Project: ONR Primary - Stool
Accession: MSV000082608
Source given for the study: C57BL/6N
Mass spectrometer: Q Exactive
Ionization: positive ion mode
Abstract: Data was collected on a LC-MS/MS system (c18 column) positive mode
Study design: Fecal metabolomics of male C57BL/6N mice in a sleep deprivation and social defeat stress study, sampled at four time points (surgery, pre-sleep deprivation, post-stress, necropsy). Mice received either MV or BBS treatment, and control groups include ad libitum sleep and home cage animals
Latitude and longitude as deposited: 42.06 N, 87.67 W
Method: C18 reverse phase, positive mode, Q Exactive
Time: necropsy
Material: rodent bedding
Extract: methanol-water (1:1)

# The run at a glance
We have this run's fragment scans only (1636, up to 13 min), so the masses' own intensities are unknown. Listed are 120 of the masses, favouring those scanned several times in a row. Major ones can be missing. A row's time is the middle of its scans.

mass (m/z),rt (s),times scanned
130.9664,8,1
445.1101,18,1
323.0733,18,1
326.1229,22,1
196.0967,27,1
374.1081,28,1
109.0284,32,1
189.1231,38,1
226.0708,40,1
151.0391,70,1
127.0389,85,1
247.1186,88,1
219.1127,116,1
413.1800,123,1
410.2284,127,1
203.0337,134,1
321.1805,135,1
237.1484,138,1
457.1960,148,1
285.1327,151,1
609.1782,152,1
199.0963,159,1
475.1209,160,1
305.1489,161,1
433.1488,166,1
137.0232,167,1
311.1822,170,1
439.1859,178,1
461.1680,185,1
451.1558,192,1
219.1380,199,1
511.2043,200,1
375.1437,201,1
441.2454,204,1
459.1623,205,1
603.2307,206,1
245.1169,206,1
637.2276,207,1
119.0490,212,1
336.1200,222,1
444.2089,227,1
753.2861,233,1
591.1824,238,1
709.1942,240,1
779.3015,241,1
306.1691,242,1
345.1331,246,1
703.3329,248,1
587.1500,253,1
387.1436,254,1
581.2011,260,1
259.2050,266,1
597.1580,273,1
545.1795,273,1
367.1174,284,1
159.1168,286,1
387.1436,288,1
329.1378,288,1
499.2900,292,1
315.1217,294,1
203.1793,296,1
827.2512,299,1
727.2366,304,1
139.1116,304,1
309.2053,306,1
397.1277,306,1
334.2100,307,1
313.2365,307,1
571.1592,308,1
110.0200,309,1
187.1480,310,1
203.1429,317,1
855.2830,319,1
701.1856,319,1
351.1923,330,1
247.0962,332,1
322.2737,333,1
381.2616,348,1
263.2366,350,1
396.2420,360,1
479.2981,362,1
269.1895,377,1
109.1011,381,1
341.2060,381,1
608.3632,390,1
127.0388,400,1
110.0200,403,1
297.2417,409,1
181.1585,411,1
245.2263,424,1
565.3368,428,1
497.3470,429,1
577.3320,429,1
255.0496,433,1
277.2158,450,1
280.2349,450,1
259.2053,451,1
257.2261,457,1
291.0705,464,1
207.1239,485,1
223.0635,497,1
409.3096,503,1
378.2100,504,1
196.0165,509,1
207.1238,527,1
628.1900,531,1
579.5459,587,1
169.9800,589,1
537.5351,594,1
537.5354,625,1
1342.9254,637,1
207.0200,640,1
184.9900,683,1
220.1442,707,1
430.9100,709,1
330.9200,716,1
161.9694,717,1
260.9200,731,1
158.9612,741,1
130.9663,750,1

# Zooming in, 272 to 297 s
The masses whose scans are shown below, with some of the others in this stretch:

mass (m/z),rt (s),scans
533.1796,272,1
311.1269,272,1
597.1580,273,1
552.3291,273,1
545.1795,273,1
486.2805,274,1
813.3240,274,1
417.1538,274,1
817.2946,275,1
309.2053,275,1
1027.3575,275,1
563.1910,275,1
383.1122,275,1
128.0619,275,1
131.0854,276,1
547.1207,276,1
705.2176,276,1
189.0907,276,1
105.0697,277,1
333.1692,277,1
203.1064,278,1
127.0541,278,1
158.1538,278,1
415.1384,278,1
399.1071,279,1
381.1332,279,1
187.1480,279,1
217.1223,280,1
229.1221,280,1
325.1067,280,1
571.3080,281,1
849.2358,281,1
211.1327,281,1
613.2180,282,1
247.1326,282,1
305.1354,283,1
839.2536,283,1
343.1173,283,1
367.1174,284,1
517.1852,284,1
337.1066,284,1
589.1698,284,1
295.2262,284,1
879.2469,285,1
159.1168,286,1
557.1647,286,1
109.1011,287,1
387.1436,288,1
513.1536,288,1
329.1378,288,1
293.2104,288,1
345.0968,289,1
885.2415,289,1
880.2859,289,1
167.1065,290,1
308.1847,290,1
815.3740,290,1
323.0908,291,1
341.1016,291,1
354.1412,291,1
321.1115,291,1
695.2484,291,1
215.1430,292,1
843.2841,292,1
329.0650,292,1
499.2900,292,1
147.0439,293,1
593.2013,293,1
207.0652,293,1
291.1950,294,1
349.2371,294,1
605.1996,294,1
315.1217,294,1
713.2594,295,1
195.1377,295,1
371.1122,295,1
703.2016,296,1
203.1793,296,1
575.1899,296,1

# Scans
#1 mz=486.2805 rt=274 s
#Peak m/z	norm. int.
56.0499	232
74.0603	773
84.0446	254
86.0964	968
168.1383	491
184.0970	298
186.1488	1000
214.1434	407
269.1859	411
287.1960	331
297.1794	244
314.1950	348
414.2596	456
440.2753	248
Ion C23H40N3O8+, likely [M+H]+ of C23H39N3O8; structure open. Class: Peptidomimetics.
Structure candidates for C23H39N3O8 [M+H]+, most likely first:
- Sarcodon scabrosus Depsipeptide, CCC(C)C1NC(=O)C(C(C)C)OC(=O)C(C(C)O)NC(=O)C(C)NC(=O)C(C(C)C)OC1=O (0.07)
- Roseotoxin S, CCC(C)C1N=C(O)C(C(C)C)OC(=O)C(C)N=C(O)C(C(C)O)N=C(O)C(C(C)C)OC1=O (0.06)
- CC(C)CC1NC(=O)C(C(C)C)OC(=O)C(C(C)O)NC(=O)C(C)NC(=O)C(C(C)C)OC1=O (in silico) (0.04)
- none of these (0.83)
Fragment ions:
- 440.2753 C22H38N3O6+
- 414.2596 C20H36N3O6+
- 314.1950 C16H28NO5+
- 287.1960 C14H27N2O4+
- 269.1859 C14H25N2O3+
- 214.1434 C11H20NO3+
- 186.1488 C10H20NO2+
- 184.0970 C9H14NO3+
- 168.1383 C10H18NO+
- 86.0964 C5H12N+
- 84.0446 C4H6NO+
- 74.0603 C3H8NO+
- 56.0499 C3H6N+

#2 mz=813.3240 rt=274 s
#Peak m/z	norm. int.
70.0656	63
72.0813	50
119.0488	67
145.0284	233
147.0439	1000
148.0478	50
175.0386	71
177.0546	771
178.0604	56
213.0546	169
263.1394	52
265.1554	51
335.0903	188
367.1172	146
Ion formula probably C44H49N2O13+. Another ion of the same compound would help confirm this.
Fragment ions:
- 367.1172 C21H19O6+
- 335.0903 C20H15O5+
- 265.1554 C14H21N2O3+
- 263.1394 C14H19N2O3+
- 213.0546 C13H9O3+
- 177.0546 C10H9O3+
- 175.0386 C10H7O3+
- 147.0439 C9H7O2+
- 145.0284 C9H5O2+
- 119.0488 C8H7O+
- 72.0813 C4H10N+
- 70.0656 C4H8N+

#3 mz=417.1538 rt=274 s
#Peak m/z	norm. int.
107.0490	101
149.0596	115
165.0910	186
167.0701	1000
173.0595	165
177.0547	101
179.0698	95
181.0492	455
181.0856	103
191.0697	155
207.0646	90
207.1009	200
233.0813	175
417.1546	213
Ion formula C22H25O8+; adduct and structure open. Class: Furanoid lignans.
Structure candidates for C22H26O9 [M+H-H2O]+, most likely first:
- Ciwujiatone, COc1cc(C(=O)C2COC(c3cc(OC)c(O)c(OC)c3)C2CO)cc(OC)c1O (0.49)
- none of these (0.51)
Fragment ions:
- 417.1546 C22H25O8+ (precursor)
- 233.0813 C13H13O4+
- 207.1009 C12H15O3+
- 207.0646 C11H11O4+
- 191.0697 C11H11O3+
- 181.0856 C10H13O3+
- 181.0492 C9H9O4+
- 179.0698 C10H11O3+
- 177.0547 C10H9O3+
- 173.0595 C11H9O2+
- 167.0701 C9H11O3+
- 165.0910 C10H13O2+
- 149.0596 C9H9O2+
- 107.0490 C7H7O+

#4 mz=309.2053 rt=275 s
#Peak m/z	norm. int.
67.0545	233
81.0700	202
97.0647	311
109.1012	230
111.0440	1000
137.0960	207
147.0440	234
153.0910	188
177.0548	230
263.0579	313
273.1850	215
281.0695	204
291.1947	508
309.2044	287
Ion formula C18H29O4+; adduct and structure open.
Fragment ions:
- 309.2044 C18H29O4+ (precursor)
- 291.1947 C18H27O3+
- 273.1850 C18H25O2+
- 153.0910 C9H13O2+
- 147.0440 C9H7O2+
- 137.0960 C9H13O+
- 111.0440 C6H7O2+
- 109.1012 C8H13+
- 97.0647 C6H9O+
- 81.0700 C6H9+
- 67.0545 C5H7+

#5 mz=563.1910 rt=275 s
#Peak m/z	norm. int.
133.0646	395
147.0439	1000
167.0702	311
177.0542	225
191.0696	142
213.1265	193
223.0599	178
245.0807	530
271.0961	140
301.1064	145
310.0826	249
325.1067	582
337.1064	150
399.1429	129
Ion C31H31O10+, likely [M+H]+ of C31H30O10; structure open.
Structure candidates for C31H30O10 [M+H]+, most likely first:
- COc1cc(C=C(C=O)Oc2c(OC)cc(C=CCOC(=O)C=Cc3ccc(O)cc3)cc2OC)cc(OC)c1O (in silico) (0.10)
- none of these (0.90)
Fragment ions:
- 399.1429 C22H23O7+
- 337.1064 C20H17O5+
- 325.1067 C19H17O5+
- 310.0826 C18H14O5+•
- 301.1064 C17H17O5+
- 271.0961 C16H15O4+
- 245.0807 C14H13O4+
- 223.0599 C11H11O5+
- 213.1265 C15H17O+
- 191.0696 C11H11O3+
- 177.0542 C10H9O3+
- 167.0702 C9H11O3+
- 147.0439 C9H7O2+
- 133.0646 C9H9O+

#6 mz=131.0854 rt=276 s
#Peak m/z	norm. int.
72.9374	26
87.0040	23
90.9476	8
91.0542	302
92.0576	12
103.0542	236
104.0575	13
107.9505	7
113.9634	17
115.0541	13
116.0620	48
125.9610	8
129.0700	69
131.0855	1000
Ion formula C10H11+; adduct and structure open.
Fragment ions:
- 131.0855 C10H11+ (precursor)
- 116.0620 C9H8+•
- 115.0541 C9H7+
- 103.0542 C8H7+
- 91.0542 C7H7+

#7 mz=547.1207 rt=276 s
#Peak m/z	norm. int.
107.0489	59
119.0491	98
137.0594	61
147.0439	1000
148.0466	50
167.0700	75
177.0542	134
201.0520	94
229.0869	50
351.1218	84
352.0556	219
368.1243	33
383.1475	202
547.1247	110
Ion C27H24NaO11+, likely [M+Na]+ of C27H24O11; structure open. This scan alone may not settle the call.
Fragment ions:
- 547.1247 C27H24NaO11+ (precursor)
- 352.0556 C17H13NaO7+•
- 351.1218 C21H19O5+
- 201.0520 C10H10NaO3+
- 177.0542 C10H9O3+
- 167.0700 C9H11O3+
- 147.0439 C9H7O2+
- 137.0594 C8H9O2+
- 119.0491 C8H7O+
- 107.0489 C7H7O+

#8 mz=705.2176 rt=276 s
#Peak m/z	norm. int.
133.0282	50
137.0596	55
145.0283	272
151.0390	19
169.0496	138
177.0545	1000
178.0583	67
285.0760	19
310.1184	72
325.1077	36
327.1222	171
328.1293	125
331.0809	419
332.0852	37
Tentative formulas, best first: C38H33N4O10+, score 0.08. Fragments with one fitting formula: 169.0496 C8H9O4+.

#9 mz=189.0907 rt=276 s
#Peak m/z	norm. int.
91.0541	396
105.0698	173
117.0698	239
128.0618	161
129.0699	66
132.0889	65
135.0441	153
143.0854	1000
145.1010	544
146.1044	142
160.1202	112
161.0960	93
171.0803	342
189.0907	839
Ion formula C12H13O2+; adduct and structure open.
Fragment ions:
- 189.0907 C12H13O2+ (precursor)
- 171.0803 C12H11O+
- 161.0960 C11H13O+
- 145.1010 C11H13+
- 143.0854 C11H11+
- 135.0441 C8H7O2+
- 129.0699 C10H9+
- 128.0618 C10H8+•
- 117.0698 C9H9+
- 105.0698 C8H9+
- 91.0541 C7H7+

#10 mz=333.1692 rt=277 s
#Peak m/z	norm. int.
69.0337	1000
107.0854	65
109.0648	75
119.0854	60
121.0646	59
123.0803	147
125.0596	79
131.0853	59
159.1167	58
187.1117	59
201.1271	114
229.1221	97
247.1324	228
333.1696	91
Ion formula C19H25O5+; adduct and structure open.
Fragment ions:
- 333.1696 C19H25O5+ (precursor)
- 247.1324 C15H19O3+
- 229.1221 C15H17O2+
- 201.1271 C14H17O+
- 187.1117 C13H15O+
- 159.1167 C12H15+
- 131.0853 C10H11+
- 125.0596 C7H9O2+
- 123.0803 C8H11O+
- 121.0646 C8H9O+
- 119.0854 C9H11+
- 109.0648 C7H9O+
- 107.0854 C8H11+
- 69.0337 C4H5O+

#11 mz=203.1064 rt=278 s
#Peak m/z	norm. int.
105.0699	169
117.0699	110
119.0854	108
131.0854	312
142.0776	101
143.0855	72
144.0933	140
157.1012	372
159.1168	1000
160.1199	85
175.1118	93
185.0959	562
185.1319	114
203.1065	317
Ion formula C13H15O2+; adduct and structure open.
Fragment ions:
- 203.1065 C13H15O2+ (precursor)
- 185.0959 C13H13O+
- 175.1118 C12H15O+
- 159.1168 C12H15+
- 157.1012 C12H13+
- 144.0933 C11H12+•
- 143.0855 C11H11+
- 142.0776 C11H10+•
- 131.0854 C10H11+
- 119.0854 C9H11+
- 117.0699 C9H9+
- 105.0699 C8H9+

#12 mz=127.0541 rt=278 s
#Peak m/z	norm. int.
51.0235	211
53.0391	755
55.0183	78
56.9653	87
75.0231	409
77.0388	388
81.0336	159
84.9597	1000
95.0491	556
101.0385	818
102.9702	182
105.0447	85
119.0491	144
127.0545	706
Ion formula probably C10H7+.

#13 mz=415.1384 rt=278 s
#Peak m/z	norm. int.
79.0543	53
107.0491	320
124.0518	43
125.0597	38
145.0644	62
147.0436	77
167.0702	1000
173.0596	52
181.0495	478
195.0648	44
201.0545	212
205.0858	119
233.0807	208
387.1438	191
Ion formula C22H23O8+; adduct and structure open.
Structure candidates, most likely first:
- COc1cc(C=C(C=O)C(C=O)=Cc2cc(OC)c(O)c(OC)c2)cc(OC)c1O as [M+H]+ (0.19)
- C=C(C(=O)c1cc(OC)c(O)c(OC)c1)C(CO)C(=O)c1cc(OC)c(O)c(OC)c1 as [M+H-H2O]+ (0.07)
- COc1cc(C2OC(=O)C3C(c4cc(OC)c(O)c(OC)c4)OCC23)cc(OC)c1O as [M+H-H2O]+ (in silico) (0.04)
- none of these (0.70)
Fragment ions:
- 387.1438 C21H23O7+
- 233.0807 C13H13O4+
- 205.0858 C12H13O3+
- 201.0545 C12H9O3+
- 195.0648 C10H11O4+
- 181.0495 C9H9O4+
- 173.0596 C11H9O2+
- 167.0702 C9H11O3+
- 147.0436 C9H7O2+
- 145.0644 C10H9O+
- 107.0491 C7H7O+
- 79.0543 C6H7+

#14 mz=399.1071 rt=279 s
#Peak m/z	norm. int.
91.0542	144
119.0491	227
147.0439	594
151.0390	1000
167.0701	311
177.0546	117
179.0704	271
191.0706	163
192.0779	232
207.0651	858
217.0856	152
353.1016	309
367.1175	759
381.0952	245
Ion formula C21H19O8+; adduct and structure open.
Fragment ions:
- 381.0952 C21H17O7+
- 353.1016 C20H17O6+
- 217.0856 C13H13O3+
- 207.0651 C11H11O4+
- 192.0779 C11H12O3+•
- 191.0706 C11H11O3+
- 179.0704 C10H11O3+
- 177.0546 C10H9O3+
- 167.0701 C9H11O3+
- 151.0390 C8H7O3+
- 147.0439 C9H7O2+
- 119.0491 C8H7O+
- 91.0542 C7H7+

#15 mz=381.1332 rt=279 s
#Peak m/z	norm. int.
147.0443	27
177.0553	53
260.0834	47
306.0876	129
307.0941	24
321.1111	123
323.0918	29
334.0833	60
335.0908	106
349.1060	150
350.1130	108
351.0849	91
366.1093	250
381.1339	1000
Ion formula C22H21O6+; adduct and structure open.
Fragment ions:
- 381.1339 C22H21O6+ (precursor)
- 366.1093 C21H18O6+•
- 351.0849 C20H15O6+
- 349.1060 C21H17O5+
- 335.0908 C20H15O5+
- 334.0833 C20H14O5+•
- 323.0918 C19H15O5+
- 321.1111 C20H17O4+
- 306.0876 C19H14O4+•
- 260.0834 C18H12O2+•
- 177.0553 C10H9O3+
- 147.0443 C9H7O2+

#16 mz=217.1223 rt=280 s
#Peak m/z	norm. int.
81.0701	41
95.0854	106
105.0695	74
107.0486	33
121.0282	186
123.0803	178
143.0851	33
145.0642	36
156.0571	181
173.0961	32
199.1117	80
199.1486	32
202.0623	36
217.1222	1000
Ion formula C14H17O2+; adduct and structure open.
Fragment ions:
- 217.1222 C14H17O2+ (precursor)
- 199.1117 C14H15O+
- 173.0961 C12H13O+
- 156.0571 C11H8O+•
- 145.0642 C10H9O+
- 143.0851 C11H11+
- 123.0803 C8H11O+
- 121.0282 C7H5O2+
- 107.0486 C7H7O+
- 105.0695 C8H9+
- 95.0854 C7H11+
- 81.0701 C6H9+

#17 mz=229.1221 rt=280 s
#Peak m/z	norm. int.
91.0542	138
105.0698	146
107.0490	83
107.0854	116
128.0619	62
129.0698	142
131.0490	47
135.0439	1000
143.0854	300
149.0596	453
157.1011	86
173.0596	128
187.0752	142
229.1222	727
Ion formula C15H17O2+; adduct and structure open.
Fragment ions:
- 229.1222 C15H17O2+ (precursor)
- 187.0752 C12H11O2+
- 173.0596 C11H9O2+
- 157.1011 C12H13+
- 149.0596 C9H9O2+
- 143.0854 C11H11+
- 135.0439 C8H7O2+
- 131.0490 C9H7O+
- 129.0698 C10H9+
- 107.0854 C8H11+
- 107.0490 C7H7O+
- 105.0698 C8H9+
- 91.0542 C7H7+

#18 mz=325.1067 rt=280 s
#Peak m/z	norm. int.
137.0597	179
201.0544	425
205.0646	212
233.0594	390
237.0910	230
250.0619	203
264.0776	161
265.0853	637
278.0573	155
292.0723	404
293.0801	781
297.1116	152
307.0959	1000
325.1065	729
Ion formula C19H17O5+; adduct and structure open.
Fragment ions:
- 325.1065 C19H17O5+ (precursor)
- 307.0959 C19H15O4+
- 297.1116 C18H17O4+
- 293.0801 C18H13O4+
- 292.0723 C18H12O4+•
- 278.0573 C17H10O4+•
- 265.0853 C17H13O3+
- 264.0776 C17H12O3+•
- 250.0619 C16H10O3+•
- 237.0910 C16H13O2+
- 233.0594 C16H9O2+
- 205.0646 C15H9O+
- 201.0544 C12H9O3+
- 137.0597 C8H9O2+

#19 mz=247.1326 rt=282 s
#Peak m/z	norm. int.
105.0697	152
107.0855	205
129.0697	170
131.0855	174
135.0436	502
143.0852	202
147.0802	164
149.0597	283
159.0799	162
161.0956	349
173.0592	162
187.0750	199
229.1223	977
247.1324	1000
Ion C15H19O3+, likely [M+H]+ of C15H18O3; structure open.
Fragment ions:
- 247.1324 C15H19O3+ (precursor)
- 229.1223 C15H17O2+
- 187.0750 C12H11O2+
- 173.0592 C11H9O2+
- 161.0956 C11H13O+
- 159.0799 C11H11O+
- 149.0597 C9H9O2+
- 147.0802 C10H11O+
- 143.0852 C11H11+
- 135.0436 C8H7O2+
- 131.0855 C10H11+
- 129.0697 C10H9+
- 107.0855 C8H11+
- 105.0697 C8H9+

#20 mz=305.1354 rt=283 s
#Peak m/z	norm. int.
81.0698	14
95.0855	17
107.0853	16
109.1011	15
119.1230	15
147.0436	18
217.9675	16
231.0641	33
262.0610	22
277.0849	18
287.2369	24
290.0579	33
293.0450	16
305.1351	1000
Ion formula probably C15H22NaO5+. Another ion of the same compound would help confirm this.

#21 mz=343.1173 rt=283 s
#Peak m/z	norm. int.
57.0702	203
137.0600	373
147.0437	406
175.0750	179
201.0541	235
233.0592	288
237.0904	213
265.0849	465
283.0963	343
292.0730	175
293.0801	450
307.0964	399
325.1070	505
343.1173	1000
Ion formula C19H19O6+; adduct and structure open.
Fragment ions:
- 343.1173 C19H19O6+ (precursor)
- 325.1070 C19H17O5+
- 307.0964 C19H15O4+
- 293.0801 C18H13O4+
- 292.0730 C18H12O4+•
- 283.0963 C17H15O4+
- 265.0849 C17H13O3+
- 237.0904 C16H13O2+
- 233.0592 C16H9O2+
- 201.0541 C12H9O3+
- 175.0750 C11H11O2+
- 147.0437 C9H7O2+
- 137.0600 C8H9O2+
- 57.0702 C4H9+

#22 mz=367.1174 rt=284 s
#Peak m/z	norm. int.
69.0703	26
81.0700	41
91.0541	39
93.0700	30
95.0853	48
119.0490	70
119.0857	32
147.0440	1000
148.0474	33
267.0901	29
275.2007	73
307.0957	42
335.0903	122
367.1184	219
Ion formula probably C21H19O6+.
Fragment ions:
- 367.1184 C21H19O6+ (precursor)
- 335.0903 C20H15O5+
- 307.0957 C19H15O4+
- 147.0440 C9H7O2+
- 119.0490 C8H7O+
- 95.0853 C7H11+
- 81.0700 C6H9+

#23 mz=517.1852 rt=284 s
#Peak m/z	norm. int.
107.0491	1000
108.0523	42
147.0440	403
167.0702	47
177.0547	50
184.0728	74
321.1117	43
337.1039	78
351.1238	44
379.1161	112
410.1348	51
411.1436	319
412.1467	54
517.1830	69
Ion formula probably C30H29O8+. This scan alone may not settle the call.
Fragment ions:
- 517.1830 C30H29O8+ (precursor)
- 411.1436 C23H23O7+
- 379.1161 C22H19O6+
- 321.1117 C20H17O4+
- 177.0547 C10H9O3+
- 167.0702 C9H11O3+
- 147.0440 C9H7O2+
- 107.0491 C7H7O+

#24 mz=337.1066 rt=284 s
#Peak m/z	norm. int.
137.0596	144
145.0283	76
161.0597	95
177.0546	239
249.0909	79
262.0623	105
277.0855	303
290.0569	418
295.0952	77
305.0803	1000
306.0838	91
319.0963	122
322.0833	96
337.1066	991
Ion formula C20H17O5+; adduct and structure open.
Fragment ions:
- 337.1066 C20H17O5+ (precursor)
- 319.0963 C20H15O4+
- 305.0803 C19H13O4+
- 295.0952 C18H15O4+
- 290.0569 C18H10O4+•
- 277.0855 C18H13O3+
- 262.0623 C17H10O3+•
- 249.0909 C17H13O2+
- 177.0546 C10H9O3+
- 161.0597 C10H9O2+
- 145.0283 C9H5O2+
- 137.0596 C8H9O2+

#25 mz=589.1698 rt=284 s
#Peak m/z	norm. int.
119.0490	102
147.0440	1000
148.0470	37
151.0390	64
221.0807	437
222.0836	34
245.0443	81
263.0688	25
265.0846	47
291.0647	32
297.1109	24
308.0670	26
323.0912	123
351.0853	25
Ion formula probably C32H29O11+.
Fragment ions:
- 323.0912 C19H15O5+
- 245.0443 C13H9O5+
- 221.0807 C12H13O4+
- 151.0390 C8H7O3+
- 147.0440 C9H7O2+
- 119.0490 C8H7O+

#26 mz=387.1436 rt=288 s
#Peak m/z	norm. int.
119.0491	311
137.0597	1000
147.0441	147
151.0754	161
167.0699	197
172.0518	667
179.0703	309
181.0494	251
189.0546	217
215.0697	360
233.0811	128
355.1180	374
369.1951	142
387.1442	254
Ion C21H23O7+, likely [M+H]+ of C21H22O7; structure open.
Fragment ions:
- 387.1442 C21H23O7+ (precursor)
- 355.1180 C20H19O6+
- 233.0811 C13H13O4+
- 215.0697 C13H11O3+
- 189.0546 C11H9O3+
- 181.0494 C9H9O4+
- 179.0703 C10H11O3+
- 172.0518 C11H8O2+•
- 167.0699 C9H11O3+
- 151.0754 C9H11O2+
- 147.0441 C9H7O2+
- 137.0597 C8H9O2+
- 119.0491 C8H7O+

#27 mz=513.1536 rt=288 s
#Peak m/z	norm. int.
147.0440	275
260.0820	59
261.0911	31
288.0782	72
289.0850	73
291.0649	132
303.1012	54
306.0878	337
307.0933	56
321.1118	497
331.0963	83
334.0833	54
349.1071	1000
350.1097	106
Ion formula probably C30H25O8+.
Fragment ions:
- 349.1071 C21H17O5+
- 331.0963 C21H15O4+
- 321.1118 C20H17O4+
- 306.0878 C19H14O4+•
- 303.1012 C20H15O3+
- 291.0649 C18H11O4+
- 289.0850 C19H13O3+
- 147.0440 C9H7O2+

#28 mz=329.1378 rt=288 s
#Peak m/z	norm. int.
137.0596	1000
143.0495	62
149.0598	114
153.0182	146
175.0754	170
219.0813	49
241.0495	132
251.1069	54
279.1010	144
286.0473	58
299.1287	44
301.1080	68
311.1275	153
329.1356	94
Ion formula C19H21O5+; adduct and structure open.
Fragment ions:
- 329.1356 C19H21O5+ (precursor)
- 311.1275 C19H19O4+
- 301.1080 C17H17O5+
- 299.1287 C18H19O4+
- 279.1010 C18H15O3+
- 251.1069 C17H15O2+
- 241.0495 C14H9O4+
- 175.0754 C11H11O2+
- 153.0182 C7H5O4+
- 149.0598 C9H9O2+
- 143.0495 C10H7O+
- 137.0596 C8H9O2+

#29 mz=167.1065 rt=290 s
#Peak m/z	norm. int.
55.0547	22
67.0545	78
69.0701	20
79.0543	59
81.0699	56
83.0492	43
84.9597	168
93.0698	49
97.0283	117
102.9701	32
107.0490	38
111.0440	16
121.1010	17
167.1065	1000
Ion formula C10H15O2+; adduct and structure open.
Structure candidates for C10H14O2 [M+H]+, most likely first:
- 6-Pentyl-2H-pyran-2-one, CCCCCc1cccc(=O)o1 (0.14)
- none of these (0.86)
Fragment ions:
- 167.1065 C10H15O2+ (precursor)
- 121.1010 C9H13+
- 111.0440 C6H7O2+
- 107.0490 C7H7O+
- 97.0283 C5H5O2+
- 93.0698 C7H9+
- 83.0492 C5H7O+
- 81.0699 C6H9+
- 79.0543 C6H7+
- 69.0701 C5H9+
- 67.0545 C5H7+
- 55.0547 C4H7+

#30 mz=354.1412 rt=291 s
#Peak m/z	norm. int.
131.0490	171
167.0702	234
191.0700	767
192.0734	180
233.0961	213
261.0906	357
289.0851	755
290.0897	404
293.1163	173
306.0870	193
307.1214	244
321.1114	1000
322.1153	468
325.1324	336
Reads as calcium adduct ion (CaC16H28NO3S+).

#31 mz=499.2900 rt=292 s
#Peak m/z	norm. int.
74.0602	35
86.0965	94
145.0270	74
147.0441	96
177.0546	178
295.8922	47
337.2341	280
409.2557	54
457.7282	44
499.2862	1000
Fragments with one fitting formula: 86.0965 C5H12N+, 74.0602 C3H8NO+. Possible markers: 86.0965 (leucine or isoleucine immonium).

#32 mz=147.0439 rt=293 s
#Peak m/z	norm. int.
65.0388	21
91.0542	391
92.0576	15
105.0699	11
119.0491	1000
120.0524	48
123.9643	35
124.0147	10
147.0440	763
Ion formula C9H7O2+; adduct and structure open.
Fragment ions:
- 147.0440 C9H7O2+ (precursor)
- 119.0491 C8H7O+
- 91.0542 C7H7+

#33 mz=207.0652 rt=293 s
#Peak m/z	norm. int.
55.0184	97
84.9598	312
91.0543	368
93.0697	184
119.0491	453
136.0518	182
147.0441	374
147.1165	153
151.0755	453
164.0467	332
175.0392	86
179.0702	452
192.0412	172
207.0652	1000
Ion formula C11H11O4+; adduct and structure open.
Fragment ions:
- 207.0652 C11H11O4+ (precursor)
- 192.0412 C10H8O4+•
- 179.0702 C10H11O3+
- 175.0392 C10H7O3+
- 164.0467 C9H8O3+•
- 151.0755 C9H11O2+
- 147.0441 C9H7O2+
- 136.0518 C8H8O2+•
- 119.0491 C8H7O+
- 93.0697 C7H9+
- 91.0543 C7H7+
- 55.0184 C3H3O+

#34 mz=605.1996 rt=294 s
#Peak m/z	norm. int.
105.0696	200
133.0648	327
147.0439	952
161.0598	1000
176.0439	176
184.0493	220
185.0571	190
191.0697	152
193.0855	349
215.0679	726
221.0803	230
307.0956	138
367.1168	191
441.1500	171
Ion formula probably C33H33O11+.
Fragment ions:
- 367.1168 C21H19O6+
- 307.0956 C19H15O4+
- 221.0803 C12H13O4+
- 193.0855 C11H13O3+
- 191.0697 C11H11O3+
- 161.0598 C10H9O2+
- 147.0439 C9H7O2+
- 133.0648 C9H9O+
- 105.0696 C8H9+

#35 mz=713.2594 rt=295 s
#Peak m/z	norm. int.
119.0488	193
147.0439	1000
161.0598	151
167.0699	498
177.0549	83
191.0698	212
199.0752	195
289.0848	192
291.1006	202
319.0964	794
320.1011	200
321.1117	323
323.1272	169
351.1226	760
Tentative formulas, best first: C28H45N2O19+, score 0.14.

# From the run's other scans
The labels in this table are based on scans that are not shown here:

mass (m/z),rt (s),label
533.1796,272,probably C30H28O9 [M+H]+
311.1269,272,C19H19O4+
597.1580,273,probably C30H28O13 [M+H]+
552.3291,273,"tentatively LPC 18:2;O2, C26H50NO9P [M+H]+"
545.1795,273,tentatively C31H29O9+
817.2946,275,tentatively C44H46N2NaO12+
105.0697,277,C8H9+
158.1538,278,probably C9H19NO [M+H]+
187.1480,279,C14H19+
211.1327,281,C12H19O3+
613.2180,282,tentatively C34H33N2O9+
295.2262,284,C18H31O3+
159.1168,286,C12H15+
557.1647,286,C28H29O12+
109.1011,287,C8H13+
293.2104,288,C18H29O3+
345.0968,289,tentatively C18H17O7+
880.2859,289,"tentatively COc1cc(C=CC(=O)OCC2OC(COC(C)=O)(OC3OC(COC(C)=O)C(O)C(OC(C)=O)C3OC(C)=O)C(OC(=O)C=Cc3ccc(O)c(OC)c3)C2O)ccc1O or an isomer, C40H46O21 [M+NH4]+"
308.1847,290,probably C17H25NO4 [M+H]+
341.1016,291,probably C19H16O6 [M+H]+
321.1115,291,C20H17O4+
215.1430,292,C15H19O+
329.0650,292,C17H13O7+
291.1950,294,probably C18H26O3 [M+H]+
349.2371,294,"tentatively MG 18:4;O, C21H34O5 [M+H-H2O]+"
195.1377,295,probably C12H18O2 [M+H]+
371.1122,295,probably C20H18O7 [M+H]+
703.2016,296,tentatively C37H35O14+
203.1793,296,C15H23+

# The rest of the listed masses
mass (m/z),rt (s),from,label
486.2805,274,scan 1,probably C23H39N3O8 [M+H]+
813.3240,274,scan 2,tentatively C44H49N2O13+
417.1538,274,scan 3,C22H25O8+
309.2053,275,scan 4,C18H29O4+
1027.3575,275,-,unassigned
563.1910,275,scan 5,probably C31H30O10 [M+H]+
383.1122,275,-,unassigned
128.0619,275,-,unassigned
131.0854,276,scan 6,C10H11+
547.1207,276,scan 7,probably C27H24O11 [M+Na]+
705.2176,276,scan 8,unassigned
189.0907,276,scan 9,C12H13O2+
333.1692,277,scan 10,C19H25O5+
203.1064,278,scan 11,C13H15O2+
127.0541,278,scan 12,tentatively C10H7+
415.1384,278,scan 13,C22H23O8+
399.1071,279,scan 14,C21H19O8+
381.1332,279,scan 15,C22H21O6+
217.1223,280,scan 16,C14H17O2+
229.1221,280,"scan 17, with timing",probably [M+H-H2O]+ of the molecule that gives 247.1326 (C15H18O3)
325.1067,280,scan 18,C19H17O5+
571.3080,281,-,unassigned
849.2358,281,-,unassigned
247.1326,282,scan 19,probably C15H18O3 [M+H]+
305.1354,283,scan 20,tentatively C15H22NaO5+
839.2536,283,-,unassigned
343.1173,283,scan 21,C19H19O6+
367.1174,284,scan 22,tentatively C21H19O6+
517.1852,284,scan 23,tentatively C30H29O8+
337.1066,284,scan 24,C20H17O5+
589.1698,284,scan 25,tentatively C32H29O11+
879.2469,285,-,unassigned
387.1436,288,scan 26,probably C21H22O7 [M+H]+
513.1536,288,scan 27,tentatively C30H25O8+
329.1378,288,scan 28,C19H21O5+
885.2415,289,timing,probably [M+Na]+ of the molecule that gives 880.2859 (C40H46O21)
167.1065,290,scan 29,C10H15O2+
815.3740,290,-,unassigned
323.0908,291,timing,probably [M+H-H2O]+ of the molecule that gives 341.1016 (C19H16O6)
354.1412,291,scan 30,probably a calcium adduct ion
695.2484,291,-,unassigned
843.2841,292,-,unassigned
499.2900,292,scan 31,unassigned
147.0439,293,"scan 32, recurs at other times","C9H7O2+ (perhaps background, or a peak's tail)"
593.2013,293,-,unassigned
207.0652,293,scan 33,C11H11O4+
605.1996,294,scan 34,tentatively C33H33O11+
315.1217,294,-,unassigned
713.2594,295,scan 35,unassigned
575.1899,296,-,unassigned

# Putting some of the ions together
- At 282 s, 2 masses probably come from one molecule, C15H18O3: 247.1326 [M+H]+ and 229.1221 [M+H-H2O]+.
- At 289 s, 2 masses probably come from one molecule, tentatively COc1cc(C=CC(=O)OCC2OC(COC(C)=O)(OC3OC(COC(C)=O)C(O)C(OC(C)=O)C3OC(C)=O)C(OC(=O)C=Cc3ccc(O)c(OC)c3)C2O)ccc1O or an isomer (C40H46O21): 880.2859 [M+NH4]+ and 885.2415 [M+Na]+.
- At 291 s, 2 masses probably come from one molecule, C19H16O6: 341.1016 [M+H]+ and 323.0908 [M+H-H2O]+.